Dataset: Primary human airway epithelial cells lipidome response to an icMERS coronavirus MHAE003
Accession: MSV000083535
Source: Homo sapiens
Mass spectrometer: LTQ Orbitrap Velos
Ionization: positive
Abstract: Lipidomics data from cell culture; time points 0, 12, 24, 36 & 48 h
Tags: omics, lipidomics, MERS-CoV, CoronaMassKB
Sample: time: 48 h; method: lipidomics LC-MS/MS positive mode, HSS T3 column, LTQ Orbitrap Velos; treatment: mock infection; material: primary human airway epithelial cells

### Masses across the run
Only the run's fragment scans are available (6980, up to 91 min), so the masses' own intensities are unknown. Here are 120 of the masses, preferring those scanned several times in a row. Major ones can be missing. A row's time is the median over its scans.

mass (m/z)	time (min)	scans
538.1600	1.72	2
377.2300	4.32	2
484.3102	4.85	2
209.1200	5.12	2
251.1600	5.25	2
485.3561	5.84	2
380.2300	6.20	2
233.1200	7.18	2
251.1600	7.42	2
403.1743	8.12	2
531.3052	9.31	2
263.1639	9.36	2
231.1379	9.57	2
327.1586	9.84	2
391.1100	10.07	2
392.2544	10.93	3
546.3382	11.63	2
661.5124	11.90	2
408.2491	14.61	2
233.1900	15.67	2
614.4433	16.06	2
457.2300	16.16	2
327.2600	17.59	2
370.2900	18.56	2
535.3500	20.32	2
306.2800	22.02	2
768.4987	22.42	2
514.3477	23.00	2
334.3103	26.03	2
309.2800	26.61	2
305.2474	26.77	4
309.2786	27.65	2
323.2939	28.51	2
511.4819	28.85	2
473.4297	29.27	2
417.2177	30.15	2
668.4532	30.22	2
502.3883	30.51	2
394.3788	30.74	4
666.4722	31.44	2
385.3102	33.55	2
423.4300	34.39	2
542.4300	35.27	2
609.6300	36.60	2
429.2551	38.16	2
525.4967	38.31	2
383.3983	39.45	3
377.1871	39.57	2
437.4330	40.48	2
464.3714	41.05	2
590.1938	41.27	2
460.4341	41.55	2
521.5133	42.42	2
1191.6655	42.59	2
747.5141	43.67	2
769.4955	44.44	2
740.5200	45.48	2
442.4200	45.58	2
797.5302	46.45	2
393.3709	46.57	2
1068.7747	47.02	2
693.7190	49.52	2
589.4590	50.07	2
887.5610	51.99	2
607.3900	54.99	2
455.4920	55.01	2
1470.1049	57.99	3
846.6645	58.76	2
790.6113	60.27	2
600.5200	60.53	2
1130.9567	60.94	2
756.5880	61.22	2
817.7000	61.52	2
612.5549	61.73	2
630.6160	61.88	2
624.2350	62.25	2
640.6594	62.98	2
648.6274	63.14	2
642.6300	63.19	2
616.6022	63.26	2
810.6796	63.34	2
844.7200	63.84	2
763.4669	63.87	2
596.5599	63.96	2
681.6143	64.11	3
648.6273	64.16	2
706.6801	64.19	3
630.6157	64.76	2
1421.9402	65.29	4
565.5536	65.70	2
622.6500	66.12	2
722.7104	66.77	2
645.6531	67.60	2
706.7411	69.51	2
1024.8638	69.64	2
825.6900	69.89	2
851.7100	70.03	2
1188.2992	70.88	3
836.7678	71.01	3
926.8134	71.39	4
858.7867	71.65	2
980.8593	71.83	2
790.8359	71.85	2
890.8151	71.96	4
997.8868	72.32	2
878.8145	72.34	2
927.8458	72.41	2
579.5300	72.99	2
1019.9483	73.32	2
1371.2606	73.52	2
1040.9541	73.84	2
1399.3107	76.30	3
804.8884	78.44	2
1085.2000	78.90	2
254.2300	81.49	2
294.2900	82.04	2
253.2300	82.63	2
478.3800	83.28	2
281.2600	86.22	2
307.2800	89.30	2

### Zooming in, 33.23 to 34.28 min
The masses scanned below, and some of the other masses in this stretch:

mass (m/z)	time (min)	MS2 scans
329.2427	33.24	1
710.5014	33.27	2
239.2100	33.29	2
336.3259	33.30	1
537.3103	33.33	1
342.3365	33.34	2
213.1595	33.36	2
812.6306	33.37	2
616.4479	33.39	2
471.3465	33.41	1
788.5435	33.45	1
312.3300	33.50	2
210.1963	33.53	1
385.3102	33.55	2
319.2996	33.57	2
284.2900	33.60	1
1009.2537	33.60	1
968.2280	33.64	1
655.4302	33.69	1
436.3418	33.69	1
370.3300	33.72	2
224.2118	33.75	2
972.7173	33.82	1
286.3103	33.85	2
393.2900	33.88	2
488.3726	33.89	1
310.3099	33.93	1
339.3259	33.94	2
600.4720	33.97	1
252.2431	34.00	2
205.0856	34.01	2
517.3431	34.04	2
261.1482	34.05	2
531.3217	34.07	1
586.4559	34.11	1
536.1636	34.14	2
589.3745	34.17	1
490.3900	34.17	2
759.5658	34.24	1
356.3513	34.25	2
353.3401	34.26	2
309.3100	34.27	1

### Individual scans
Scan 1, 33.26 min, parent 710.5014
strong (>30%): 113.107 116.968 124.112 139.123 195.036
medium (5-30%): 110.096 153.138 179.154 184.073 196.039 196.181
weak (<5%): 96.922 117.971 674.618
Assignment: By mass alone: 153.138 C9H17N2+, 139.123 C8H15N2+, 124.112 C8H14N+, 113.107 C6H13N2+, 110.096 C7H12N+. Formula: undetermined. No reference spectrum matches.

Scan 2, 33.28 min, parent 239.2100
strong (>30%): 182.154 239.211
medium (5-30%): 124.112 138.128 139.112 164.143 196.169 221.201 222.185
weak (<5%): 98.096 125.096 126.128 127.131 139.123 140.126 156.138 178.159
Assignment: Ion C14H27N2O+, likely [M+H]+ of C14H26N2O; structure open.
Assigned peaks: 239.211 precursor; 222.185 C14H24NO+ (NH3 lost); 221.201 C14H25N2+ (H2O lost); 196.169 C12H22NO+ (C2H5N lost); 182.154 C11H20NO+ (C3H7N lost); 178.159 C12H20N+ (C2H7NO lost); 164.143 C11H18N+ (C3H9NO lost); 139.123 C8H15N2+; 139.112 C9H15O+; 138.128 C9H16N+; 126.128 C8H16N+; 125.096 C8H13O+; 124.112 C8H14N+; 98.096 C6H12N+

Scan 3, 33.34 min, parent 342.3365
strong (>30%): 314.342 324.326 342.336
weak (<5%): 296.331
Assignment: Ion C21H44NO2+, likely [M+H]+ of C21H43NO2; structure open.
Assigned peaks: 342.336 precursor; 324.326 C21H42NO+ (H2O lost); 314.342 C20H44NO+ (CO lost)

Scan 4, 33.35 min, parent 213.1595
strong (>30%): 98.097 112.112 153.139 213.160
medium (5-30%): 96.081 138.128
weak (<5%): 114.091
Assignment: Ion C11H21N2O2+, likely [M+H]+ of C11H20N2O2; structure open.
Assigned peaks: 213.160 precursor; 153.139 C9H17N2+ (C2H4O2 lost); 138.128 C9H16N+ (C2H5NO2 lost); 112.112 C7H14N+; 98.097 C6H12N+; 96.081 C6H10N+

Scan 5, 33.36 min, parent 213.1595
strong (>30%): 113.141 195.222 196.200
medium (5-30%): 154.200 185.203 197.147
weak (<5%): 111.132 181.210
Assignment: Ion formula C11H21N2O2+; adduct and structure open. A better scan would help confirm this. Some main peaks are unassigned, so the spectrum may be mixed.

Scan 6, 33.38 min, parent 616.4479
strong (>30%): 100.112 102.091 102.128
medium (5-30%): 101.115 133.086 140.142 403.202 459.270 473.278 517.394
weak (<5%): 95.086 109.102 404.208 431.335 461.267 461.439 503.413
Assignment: By mass alone: 140.142 C9H18N+, 102.128 C6H16N+, 100.112 C6H14N+. Formula: undetermined. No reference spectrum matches.

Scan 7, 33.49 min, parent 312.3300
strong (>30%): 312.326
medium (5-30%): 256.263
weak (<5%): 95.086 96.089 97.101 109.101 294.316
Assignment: By mass alone: 109.101 C8H13+, 97.101 C7H13+, 95.086 C7H11+. Formula: undetermined. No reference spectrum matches.

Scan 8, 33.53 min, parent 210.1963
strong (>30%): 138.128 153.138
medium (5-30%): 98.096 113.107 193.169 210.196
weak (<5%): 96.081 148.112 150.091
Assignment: Ion C12H24N3+, likely [M+H]+ of C12H23N3; structure open.
Assigned peaks: 210.196 precursor; 193.169 C12H21N2+ (NH3 lost); 153.138 C9H17N2+ (C3H7N lost); 138.128 C9H16N+ (C3H8N2 lost); 113.107 C6H13N2+ (C6H11N lost); 98.096 C6H12N+

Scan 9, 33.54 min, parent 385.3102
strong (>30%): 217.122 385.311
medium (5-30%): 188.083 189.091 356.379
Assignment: Candidate ion formulas, none certain: C26H41O2+, score 0.51. Under C26H41O2+: assigned ions: 217.122 C14H17O2+, 189.091 C12H13O2+. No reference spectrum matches.

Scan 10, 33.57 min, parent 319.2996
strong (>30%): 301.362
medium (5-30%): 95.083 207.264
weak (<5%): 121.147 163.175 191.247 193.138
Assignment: Ion formula C22H39O+; adduct and structure open. A better scan would help confirm this. Some main peaks are unassigned, so the spectrum may be mixed.

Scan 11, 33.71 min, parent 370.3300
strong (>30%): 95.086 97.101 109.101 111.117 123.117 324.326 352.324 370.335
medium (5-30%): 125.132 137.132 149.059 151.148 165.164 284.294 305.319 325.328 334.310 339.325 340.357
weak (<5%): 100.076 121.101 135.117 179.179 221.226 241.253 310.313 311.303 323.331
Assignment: Ion C22H44NO3+, likely [M+H]+ of C22H43NO3; structure open.
Assigned peaks: 370.335 precursor; 334.310 C22H40NO+ (2 H2O lost); 324.326 C21H42NO+ (CH2O2 lost); 284.294 C18H38NO+ (C4H6O2 lost); 241.253 C16H33O+; 221.226 C16H29+; 179.179 C13H23+; 165.164 C12H21+; 151.148 C11H19+; 137.132 C10H17+; 135.117 C10H15+; 125.132 C9H17+; 123.117 C9H15+; 121.101 C9H13+; 111.117 C8H15+; 109.101 C8H13+; 100.076 C5H10NO+; 97.101 C7H13+; 95.086 C7H11+

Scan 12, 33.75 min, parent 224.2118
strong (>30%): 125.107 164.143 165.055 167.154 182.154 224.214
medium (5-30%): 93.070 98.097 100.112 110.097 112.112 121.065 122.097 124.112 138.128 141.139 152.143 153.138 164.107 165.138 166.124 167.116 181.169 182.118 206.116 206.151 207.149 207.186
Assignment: Ion C13H26N3+, likely [M+H]+ of C13H25N3; structure open. A better scan would help confirm this.
Assigned peaks: 224.214 precursor; 207.186 C13H23N2+ (NH3 lost); 181.169 C11H21N2+ (C2H5N lost); 167.154 C10H19N2+ (C3H7N lost); 165.138 C10H17N2+ (C3H9N lost); 164.143 C11H18N+ (C2H8N2 lost); 153.138 C9H17N2+ (C4H9N lost); 152.143 C10H18N+ (C3H8N2 lost); 141.139 C8H17N2+ (C5H9N lost); 138.128 C9H16N+ (C4H10N2 lost); 125.107 C7H13N2+ (C6H13N lost); 124.112 C8H14N+; 122.097 C8H12N+; 112.112 C7H14N+; 110.097 C7H12N+; 100.112 C6H14N+; 98.097 C6H12N+; 93.070 C7H9+

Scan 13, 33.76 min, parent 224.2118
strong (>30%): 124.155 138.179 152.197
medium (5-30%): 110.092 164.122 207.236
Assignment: Ion formula C13H26N3+; adduct and structure open. A better scan would help confirm this. Some main peaks are unassigned, so the spectrum may be mixed.

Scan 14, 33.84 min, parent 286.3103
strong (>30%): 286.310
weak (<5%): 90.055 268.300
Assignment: Tentative composition C18H40NO+. A better scan would help confirm this.
Assigned peaks: 286.310 precursor; 268.300 C18H38N+ (H2O lost)

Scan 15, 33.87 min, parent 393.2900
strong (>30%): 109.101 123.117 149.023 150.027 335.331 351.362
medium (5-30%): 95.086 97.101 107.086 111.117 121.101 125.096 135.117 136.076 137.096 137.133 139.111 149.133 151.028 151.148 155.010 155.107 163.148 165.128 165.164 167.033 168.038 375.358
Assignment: By mass alone: 165.164 C12H21+, 165.128 C11H17O+, 163.148 C12H19+, 151.148 C11H19+, 149.133 C11H17+, 137.133 C10H17+, 135.117 C10H15+, 123.117 C9H15+, 121.101 C9H13+, 111.117 C8H15+, 109.101 C8H13+, 107.086 C8H11+, 97.101 C7H13+, 95.086 C7H11+. Formula: undetermined. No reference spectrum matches.

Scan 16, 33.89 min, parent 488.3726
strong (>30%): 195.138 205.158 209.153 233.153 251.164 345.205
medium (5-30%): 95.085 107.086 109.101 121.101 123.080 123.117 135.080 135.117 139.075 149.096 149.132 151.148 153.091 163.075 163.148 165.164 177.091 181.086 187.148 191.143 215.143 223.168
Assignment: Ion C30H50NO4+, likely [M+NH4]+ of C30H46O4; structure open.
Assigned peaks: 345.205 C21H29O4+; 251.164 C15H23O3+; 233.153 C15H21O2+; 223.168 C14H23O2+; 215.143 C15H19O+; 209.153 C13H21O2+; 205.158 C14H21O+; 195.138 C12H19O2+; 191.143 C13H19O+; 187.148 C14H19+; 181.086 C10H13O3+; 177.091 C11H13O2+; 165.164 C12H21+; 163.148 C12H19+; 163.075 C10H11O2+; 153.091 C9H13O2+; 151.148 C11H19+; 149.132 C11H17+; 149.096 C10H13O+; 139.075 C8H11O2+; 135.117 C10H15+; 135.080 C9H11O+; 123.117 C9H15+; 123.080 C8H11O+; 121.101 C9H13+; 109.101 C8H13+; 107.086 C8H11+; 95.085 C7H11+

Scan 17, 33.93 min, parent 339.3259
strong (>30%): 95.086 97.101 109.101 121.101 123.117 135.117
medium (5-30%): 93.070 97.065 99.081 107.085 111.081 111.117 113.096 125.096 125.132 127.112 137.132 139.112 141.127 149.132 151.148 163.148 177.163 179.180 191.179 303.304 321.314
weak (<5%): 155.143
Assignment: Ion formula C22H43O2+; adduct and structure open.
Assigned peaks: 321.314 C22H41O+ (H2O lost); 303.304 C22H39+ (2 H2O lost); 179.180 C13H23+; 177.163 C13H21+; 163.148 C12H19+; 155.143 C10H19O+; 151.148 C11H19+; 149.132 C11H17+; 141.127 C9H17O+; 139.112 C9H15O+; 137.132 C10H17+; 135.117 C10H15+; 127.112 C8H15O+; 125.132 C9H17+; 125.096 C8H13O+; 123.117 C9H15+; 121.101 C9H13+; 113.096 C7H13O+; 111.117 C8H15+; 111.081 C7H11O+; 109.101 C8H13+; 107.085 C8H11+; 99.081 C6H11O+; 97.101 C7H13+; 97.065 C6H9O+; 95.086 C7H11+; 93.070 C7H9+

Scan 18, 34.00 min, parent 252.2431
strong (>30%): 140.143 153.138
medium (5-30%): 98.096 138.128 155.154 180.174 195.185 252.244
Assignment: Ion C15H30N3+, likely [M+H]+ of C15H29N3; structure open.
Assigned peaks: 252.244 precursor; 195.185 C12H23N2+ (C3H7N lost); 180.174 C12H22N+ (C3H8N2 lost); 155.154 C9H19N2+ (C6H11N lost); 153.138 C9H17N2+ (C6H13N lost); 140.143 C9H18N+; 138.128 C9H16N+; 98.096 C6H12N+

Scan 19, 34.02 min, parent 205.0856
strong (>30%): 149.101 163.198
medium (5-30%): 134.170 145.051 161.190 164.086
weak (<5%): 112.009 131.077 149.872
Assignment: Tentative composition C12H13O3+. May be an in-source fragment. Some main peaks are unassigned, so the spectrum may be mixed.

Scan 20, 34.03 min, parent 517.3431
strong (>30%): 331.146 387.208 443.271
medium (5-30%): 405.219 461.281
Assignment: Mass differences fit C4H8 to 461.281. Candidate ion formulas, none certain: C31H50O4P+, score 0.40; C30H49N2O3S+, score 0.18; C33H45N2O3+, score 0.12. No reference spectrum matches.

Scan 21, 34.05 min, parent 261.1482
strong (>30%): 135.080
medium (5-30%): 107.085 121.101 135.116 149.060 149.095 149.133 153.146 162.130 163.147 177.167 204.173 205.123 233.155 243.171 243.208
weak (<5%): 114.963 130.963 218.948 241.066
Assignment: Ion formula C16H21O3+; adduct and structure open.
Assigned peaks: 233.155 C15H21O2+ (CO lost); 205.123 C13H17O2+ (C3H4O lost); 163.147 C12H19+ (C4H2O3 lost); 149.133 C11H17+; 149.095 C10H13O+; 149.060 C9H9O2+; 135.116 C10H15+; 135.080 C9H11O+; 121.101 C9H13+; 107.085 C8H11+

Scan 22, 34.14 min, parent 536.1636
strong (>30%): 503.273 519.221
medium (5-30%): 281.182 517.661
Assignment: Likely siloxane background ion. A better scan would help confirm this.

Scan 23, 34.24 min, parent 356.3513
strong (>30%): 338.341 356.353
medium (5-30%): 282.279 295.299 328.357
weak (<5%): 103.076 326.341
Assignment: Ion C22H46NO2+, likely [M+H]+ of C22H45NO2; structure open.
Ranked candidates for C22H45NO2 [M+H]+: Arachidoyl Ethanolamide, CCCCCCCCCCCCCCCCCCCC(=O)NCCO, p=0.16; other, p=0.84
Assigned peaks: 356.353 precursor; 338.341 C22H44NO+ (H2O lost); 328.357 C21H46NO+ (CO lost); 295.299 C20H39O+ (C2H7NO lost); 282.279 C18H36NO+ (C4H10O lost)

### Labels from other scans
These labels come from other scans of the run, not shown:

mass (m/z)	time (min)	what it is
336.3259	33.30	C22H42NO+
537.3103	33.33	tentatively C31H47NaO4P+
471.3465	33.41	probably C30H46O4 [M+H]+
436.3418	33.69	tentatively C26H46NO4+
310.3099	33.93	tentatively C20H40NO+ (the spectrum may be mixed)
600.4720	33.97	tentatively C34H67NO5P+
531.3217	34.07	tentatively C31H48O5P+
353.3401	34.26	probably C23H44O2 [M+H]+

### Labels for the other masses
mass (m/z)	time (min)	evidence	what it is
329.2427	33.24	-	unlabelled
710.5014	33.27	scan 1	unlabelled
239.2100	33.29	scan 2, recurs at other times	probably C14H26N2O [M+H]+ (perhaps background, or a peak's tail)
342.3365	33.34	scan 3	probably C21H43NO2 [M+H]+
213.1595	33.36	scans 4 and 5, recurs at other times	probably C11H20N2O2 [M+H]+ (perhaps background, or a peak's tail)
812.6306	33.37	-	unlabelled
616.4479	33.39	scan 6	unlabelled
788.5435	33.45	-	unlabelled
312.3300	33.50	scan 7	unlabelled
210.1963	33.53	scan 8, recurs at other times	probably C12H23N3 [M+H]+ (perhaps background, or a peak's tail)
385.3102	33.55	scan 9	unlabelled
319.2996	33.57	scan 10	probably C22H39O+ (the spectrum may be mixed)
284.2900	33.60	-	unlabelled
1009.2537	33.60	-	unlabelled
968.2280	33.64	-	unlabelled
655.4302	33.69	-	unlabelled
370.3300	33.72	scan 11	probably C22H43NO3 [M+H]+
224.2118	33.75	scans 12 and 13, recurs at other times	probably C13H25N3 [M+H]+ (perhaps background, or a peak's tail)
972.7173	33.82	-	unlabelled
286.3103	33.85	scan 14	tentatively C18H40NO+
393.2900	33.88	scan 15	unlabelled
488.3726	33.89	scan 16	probably C30H46O4 [M+NH4]+
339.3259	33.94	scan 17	C22H43O2+
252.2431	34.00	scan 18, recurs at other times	probably C15H29N3 [M+H]+ (perhaps background, or a peak's tail)
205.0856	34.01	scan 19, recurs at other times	tentatively C12H13O3+ (the spectrum may be mixed) (perhaps background, or a peak's tail)
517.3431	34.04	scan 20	unlabelled
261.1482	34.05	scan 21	C16H21O3+
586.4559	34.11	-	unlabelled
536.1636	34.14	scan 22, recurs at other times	probably a siloxane background ion (perhaps background, or a peak's tail)
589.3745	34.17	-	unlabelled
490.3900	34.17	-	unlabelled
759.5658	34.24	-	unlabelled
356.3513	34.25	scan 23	probably C22H45NO2 [M+H]+
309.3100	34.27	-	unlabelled